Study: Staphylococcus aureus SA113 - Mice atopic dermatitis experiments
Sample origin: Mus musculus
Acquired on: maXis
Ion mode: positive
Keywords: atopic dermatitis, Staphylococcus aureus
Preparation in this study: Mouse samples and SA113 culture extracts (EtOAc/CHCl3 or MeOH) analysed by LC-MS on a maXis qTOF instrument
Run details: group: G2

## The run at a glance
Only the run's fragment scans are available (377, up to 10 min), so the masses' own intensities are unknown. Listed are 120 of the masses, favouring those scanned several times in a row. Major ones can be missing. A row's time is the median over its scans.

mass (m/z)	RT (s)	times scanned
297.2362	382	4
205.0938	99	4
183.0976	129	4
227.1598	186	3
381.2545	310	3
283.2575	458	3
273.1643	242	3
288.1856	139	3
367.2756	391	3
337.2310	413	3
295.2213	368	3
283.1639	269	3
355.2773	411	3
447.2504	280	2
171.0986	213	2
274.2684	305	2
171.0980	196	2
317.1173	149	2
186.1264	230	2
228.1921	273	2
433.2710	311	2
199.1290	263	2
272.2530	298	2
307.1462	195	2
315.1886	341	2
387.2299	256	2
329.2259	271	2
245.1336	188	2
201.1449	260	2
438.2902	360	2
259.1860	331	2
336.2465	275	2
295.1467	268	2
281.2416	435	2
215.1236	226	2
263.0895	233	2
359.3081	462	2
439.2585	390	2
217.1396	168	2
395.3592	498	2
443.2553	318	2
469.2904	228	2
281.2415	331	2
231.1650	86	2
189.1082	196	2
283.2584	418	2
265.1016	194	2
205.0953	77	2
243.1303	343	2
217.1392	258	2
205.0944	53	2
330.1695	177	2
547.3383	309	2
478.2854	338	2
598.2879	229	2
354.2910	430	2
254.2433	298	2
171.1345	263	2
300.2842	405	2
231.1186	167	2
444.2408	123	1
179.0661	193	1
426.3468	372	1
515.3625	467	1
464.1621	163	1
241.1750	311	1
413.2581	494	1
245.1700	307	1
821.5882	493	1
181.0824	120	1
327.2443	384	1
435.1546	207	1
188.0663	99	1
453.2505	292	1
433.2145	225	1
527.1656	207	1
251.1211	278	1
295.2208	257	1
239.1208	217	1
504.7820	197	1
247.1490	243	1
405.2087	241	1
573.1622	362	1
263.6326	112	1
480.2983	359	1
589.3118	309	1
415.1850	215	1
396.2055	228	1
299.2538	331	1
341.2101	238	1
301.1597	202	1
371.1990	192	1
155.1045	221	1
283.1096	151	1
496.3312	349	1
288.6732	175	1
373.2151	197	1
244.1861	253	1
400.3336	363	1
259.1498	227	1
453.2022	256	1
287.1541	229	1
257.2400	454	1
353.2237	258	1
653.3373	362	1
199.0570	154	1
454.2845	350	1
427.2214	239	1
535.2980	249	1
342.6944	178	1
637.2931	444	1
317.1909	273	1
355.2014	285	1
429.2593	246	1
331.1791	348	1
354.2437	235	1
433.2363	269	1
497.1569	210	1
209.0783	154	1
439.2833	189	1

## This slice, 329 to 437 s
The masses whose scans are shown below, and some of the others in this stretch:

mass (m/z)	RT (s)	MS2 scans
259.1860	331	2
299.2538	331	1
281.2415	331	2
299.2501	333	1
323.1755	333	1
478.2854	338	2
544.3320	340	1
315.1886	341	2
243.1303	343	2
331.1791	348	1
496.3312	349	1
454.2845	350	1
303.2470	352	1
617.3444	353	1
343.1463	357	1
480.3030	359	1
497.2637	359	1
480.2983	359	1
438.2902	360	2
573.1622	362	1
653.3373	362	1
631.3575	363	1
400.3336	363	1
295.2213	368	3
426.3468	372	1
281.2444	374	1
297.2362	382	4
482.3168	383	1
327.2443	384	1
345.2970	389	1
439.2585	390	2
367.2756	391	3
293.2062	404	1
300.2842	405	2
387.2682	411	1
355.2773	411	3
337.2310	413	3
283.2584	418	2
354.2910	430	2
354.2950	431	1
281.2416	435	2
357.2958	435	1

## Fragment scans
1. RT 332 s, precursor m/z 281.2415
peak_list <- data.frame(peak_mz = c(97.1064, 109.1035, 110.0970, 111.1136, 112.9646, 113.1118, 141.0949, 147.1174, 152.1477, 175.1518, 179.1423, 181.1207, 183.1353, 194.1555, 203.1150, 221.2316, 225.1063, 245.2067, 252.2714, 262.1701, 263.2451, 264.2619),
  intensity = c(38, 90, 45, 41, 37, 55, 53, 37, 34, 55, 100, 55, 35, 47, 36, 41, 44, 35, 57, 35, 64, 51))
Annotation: Not annotated.

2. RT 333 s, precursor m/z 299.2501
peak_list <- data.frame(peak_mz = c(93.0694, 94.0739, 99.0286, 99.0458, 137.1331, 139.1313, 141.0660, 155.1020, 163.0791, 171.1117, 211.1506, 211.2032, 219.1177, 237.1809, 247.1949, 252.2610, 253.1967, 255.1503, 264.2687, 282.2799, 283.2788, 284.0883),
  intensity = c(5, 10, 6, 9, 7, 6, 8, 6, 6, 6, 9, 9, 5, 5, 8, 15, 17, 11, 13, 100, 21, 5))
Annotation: Low-mass fragments fit 137.1331 C10H17+, 99.0458 C5H7O2+.

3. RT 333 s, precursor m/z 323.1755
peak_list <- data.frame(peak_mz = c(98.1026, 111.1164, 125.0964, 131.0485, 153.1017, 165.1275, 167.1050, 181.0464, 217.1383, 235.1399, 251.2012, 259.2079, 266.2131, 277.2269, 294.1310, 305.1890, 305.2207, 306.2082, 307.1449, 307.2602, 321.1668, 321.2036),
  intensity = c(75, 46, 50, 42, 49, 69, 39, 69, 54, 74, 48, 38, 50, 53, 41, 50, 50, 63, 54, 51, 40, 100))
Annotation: Low-mass fragments fit 111.1164 C8H15+.

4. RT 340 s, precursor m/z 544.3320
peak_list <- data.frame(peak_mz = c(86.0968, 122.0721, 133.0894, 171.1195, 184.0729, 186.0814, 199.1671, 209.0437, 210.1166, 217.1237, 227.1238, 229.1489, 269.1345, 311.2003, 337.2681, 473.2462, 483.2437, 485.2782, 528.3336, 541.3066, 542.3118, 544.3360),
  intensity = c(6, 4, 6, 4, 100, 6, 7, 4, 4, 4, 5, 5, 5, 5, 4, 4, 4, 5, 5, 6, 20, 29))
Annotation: C28H51NO7P+; most likely C28H50NO7P as [M+H]+. No structure assigned. Class: Glycerophospholipids. A better scan would help confirm this.
Peaks: 86.0968 C5H12N+; 184.0729 C5H15NO4P+; 217.1237 C14H17O2+; 269.1345 C21H17+; 311.2003 C14H32O5P+; 544.3360 C28H51NO7P+ (precursor)

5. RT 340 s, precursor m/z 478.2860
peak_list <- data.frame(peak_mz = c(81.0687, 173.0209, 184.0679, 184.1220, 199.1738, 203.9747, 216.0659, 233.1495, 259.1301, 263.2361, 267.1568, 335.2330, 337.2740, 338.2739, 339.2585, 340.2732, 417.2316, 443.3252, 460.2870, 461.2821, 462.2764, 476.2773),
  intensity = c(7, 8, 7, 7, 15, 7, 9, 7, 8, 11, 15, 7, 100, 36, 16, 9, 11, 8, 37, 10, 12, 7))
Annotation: Tentative composition C23H45NO7P+.
Peaks: 81.0687 C6H9+; 173.0209 C3H10O6P+; 216.0659 C12H10NO3+; 259.1301 C9H24O6P+; 263.2361 C18H31O+; 335.2330 C17H36O4P+; 337.2740 C21H37O3+; 460.2870 C23H43NO6P+ (loss of H2O)

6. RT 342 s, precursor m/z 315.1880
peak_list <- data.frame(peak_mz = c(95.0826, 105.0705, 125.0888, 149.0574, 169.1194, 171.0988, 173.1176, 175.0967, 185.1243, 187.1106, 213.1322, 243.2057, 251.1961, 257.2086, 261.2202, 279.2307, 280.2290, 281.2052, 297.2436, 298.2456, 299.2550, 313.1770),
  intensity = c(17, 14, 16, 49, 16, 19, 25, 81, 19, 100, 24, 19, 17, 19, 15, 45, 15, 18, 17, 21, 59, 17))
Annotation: Neutral losses: H2S to 281.2052. Low-mass fragments fit 105.0705 C8H9+.

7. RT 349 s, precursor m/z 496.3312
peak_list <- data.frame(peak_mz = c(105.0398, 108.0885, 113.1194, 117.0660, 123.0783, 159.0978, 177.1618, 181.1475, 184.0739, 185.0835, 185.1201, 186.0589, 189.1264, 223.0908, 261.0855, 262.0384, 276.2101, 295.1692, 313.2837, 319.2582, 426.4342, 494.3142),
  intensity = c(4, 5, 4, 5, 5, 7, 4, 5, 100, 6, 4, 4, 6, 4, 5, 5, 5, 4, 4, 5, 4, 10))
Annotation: Tentative composition C24H51NO7P+. A better scan would help confirm this.
Peaks: 184.0739 C5H15NO4P+; 189.1264 C13H17O+; 295.1692 C13H28O5P+

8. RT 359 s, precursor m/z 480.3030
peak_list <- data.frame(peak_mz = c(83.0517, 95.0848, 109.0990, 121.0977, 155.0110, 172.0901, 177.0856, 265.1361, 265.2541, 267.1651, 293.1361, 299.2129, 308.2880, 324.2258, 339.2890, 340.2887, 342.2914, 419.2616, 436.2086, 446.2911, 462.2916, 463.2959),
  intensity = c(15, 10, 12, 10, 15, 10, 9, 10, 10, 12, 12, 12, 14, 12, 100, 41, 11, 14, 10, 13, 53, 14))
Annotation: lysophosphatidylethanolamine; LPE 18:1; C23H46NO7P; [M+H]+. Double-bond position and branching are not determined.
Peaks: 95.0848 C7H11+; 155.0110 C3H8O5P+; 265.2541 C18H33O+; 339.2890 C21H39O3+

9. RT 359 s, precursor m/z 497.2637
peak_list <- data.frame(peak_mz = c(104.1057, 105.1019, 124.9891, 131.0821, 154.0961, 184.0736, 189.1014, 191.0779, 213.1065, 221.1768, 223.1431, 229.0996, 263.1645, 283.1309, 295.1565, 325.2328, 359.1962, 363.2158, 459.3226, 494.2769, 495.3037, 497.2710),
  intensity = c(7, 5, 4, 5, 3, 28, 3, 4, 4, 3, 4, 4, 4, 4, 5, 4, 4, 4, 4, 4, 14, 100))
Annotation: Low-mass fragments fit 105.1019 C4H13N2O+, 104.1057 C5H14NO+. Possible markers: 104.1057 (choline).

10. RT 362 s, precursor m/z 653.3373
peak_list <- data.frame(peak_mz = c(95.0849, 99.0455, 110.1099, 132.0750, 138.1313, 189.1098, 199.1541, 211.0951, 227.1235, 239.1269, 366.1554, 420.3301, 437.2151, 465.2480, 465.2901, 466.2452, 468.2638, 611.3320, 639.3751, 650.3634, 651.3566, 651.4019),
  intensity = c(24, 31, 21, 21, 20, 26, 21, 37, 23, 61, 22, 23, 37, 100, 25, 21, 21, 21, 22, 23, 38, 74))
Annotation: Neutral losses: C2H2O to 611.3320. Low-mass fragments fit 99.0455 C5H7O2+.

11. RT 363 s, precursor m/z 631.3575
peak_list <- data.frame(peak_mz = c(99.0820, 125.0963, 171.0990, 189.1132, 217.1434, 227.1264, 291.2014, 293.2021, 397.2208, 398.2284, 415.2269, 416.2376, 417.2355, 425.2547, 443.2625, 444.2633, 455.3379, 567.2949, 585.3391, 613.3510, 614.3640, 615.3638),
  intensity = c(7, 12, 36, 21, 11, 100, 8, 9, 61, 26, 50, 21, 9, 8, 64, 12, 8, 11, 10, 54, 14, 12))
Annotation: Neutral losses: H2O to 613.3510. Low-mass fragments fit 99.0820 C6H11O+.

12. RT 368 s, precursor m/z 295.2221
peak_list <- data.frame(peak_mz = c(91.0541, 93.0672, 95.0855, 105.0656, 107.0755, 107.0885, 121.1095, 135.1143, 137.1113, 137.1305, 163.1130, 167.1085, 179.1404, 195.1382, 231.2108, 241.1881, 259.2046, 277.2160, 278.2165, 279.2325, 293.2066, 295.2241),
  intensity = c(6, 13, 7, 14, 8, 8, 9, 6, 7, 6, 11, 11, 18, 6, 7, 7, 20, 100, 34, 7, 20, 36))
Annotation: Tentative composition C18H31O3+.
Peaks: 91.0541 C7H7+; 95.0855 C7H11+; 163.1130 C11H15O+; 167.1085 C10H15O2+; 195.1382 C12H19O2+; 231.2108 C17H27+ (loss of CH2O2 + H2O); 259.2046 C18H27O+ (loss of 2 H2O); 277.2160 C18H29O2+ (loss of H2O); 295.2241 C18H31O3+ (precursor)

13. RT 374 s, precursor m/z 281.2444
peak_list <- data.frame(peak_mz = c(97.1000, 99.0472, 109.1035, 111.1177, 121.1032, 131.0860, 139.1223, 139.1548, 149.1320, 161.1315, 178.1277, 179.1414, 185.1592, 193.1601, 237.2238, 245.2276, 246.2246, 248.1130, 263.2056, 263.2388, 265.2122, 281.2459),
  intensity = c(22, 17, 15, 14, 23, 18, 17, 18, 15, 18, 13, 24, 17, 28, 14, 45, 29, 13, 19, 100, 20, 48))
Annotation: Ion formula C18H33O2+; adduct and structure open.

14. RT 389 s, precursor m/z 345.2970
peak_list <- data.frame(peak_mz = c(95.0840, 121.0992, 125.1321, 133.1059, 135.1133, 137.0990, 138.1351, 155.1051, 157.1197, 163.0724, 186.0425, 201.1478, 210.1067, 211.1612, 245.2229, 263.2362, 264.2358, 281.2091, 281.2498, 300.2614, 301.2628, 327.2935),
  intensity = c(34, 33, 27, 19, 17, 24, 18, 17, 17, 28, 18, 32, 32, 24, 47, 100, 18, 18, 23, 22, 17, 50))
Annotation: Ion formula C20H41O4+; adduct and structure open. Much of the strong signal is not assigned to this ion.

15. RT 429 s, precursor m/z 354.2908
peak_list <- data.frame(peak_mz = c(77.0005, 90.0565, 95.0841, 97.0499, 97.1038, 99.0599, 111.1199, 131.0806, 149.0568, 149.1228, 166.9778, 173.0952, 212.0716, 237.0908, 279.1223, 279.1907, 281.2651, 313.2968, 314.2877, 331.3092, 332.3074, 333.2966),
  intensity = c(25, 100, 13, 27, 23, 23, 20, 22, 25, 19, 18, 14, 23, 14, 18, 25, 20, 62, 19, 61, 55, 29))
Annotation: Low-mass fragments fit 131.0806 C5H11N2O2+, 90.0565 C3H8NO2+.

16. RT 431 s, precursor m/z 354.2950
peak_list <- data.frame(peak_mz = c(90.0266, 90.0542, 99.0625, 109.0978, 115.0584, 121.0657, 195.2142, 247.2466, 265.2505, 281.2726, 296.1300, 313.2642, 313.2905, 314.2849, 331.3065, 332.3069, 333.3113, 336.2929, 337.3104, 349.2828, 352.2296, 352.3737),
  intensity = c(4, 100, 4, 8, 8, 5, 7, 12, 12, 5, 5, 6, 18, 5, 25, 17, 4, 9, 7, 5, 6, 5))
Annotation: Low-mass fragments fit 90.0542 C3H8NO2+. Tentative formulas, best first: C21H40NO3+, score 0.16.

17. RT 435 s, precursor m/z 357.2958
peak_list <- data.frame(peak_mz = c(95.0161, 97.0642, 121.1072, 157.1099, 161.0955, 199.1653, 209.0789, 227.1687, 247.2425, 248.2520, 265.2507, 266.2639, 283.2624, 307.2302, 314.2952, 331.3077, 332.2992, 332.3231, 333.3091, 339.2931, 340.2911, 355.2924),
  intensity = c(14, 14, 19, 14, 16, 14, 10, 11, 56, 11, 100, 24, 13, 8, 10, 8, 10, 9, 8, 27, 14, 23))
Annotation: A weak lead: MG 18:1, C21H40O4, [M+H]+.
Peaks: 97.0642 C6H9O+; 161.0955 C11H13O+; 247.2425 C18H31+; 265.2507 C18H33O+ (loss of C3H8O3); 283.2624 C18H35O2+ (loss of C3H6O2); 339.2931 C21H39O3+ (loss of H2O)

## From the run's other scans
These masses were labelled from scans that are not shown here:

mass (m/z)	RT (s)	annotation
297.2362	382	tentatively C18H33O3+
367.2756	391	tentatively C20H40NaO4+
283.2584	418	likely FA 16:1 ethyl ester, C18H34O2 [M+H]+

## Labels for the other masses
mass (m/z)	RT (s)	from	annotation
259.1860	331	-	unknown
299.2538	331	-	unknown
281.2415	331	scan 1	unknown
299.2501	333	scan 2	unknown
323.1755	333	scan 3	unknown
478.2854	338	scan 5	tentatively C23H45NO7P+
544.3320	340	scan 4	probably C28H50NO7P [M+H]+
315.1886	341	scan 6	unknown
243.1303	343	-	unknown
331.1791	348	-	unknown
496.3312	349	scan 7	tentatively C24H51NO7P+
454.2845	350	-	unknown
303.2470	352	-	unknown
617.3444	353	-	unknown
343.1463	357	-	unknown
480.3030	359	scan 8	LPE 18:1, C23H46NO7P [M+H]+
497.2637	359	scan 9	unknown
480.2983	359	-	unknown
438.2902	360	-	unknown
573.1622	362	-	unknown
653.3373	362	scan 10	unknown
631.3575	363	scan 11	unknown
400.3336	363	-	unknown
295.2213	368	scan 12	tentatively C18H31O3+
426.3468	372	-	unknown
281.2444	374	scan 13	probably C18H33O2+
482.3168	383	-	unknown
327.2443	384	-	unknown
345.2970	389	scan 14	probably C20H41O4+ (the spectrum may be mixed)
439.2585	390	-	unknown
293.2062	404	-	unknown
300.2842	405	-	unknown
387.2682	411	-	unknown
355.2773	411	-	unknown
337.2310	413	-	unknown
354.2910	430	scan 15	unknown
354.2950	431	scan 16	unknown
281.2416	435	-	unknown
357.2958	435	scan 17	tentatively MG 18:1, C21H40O4 [M+H]+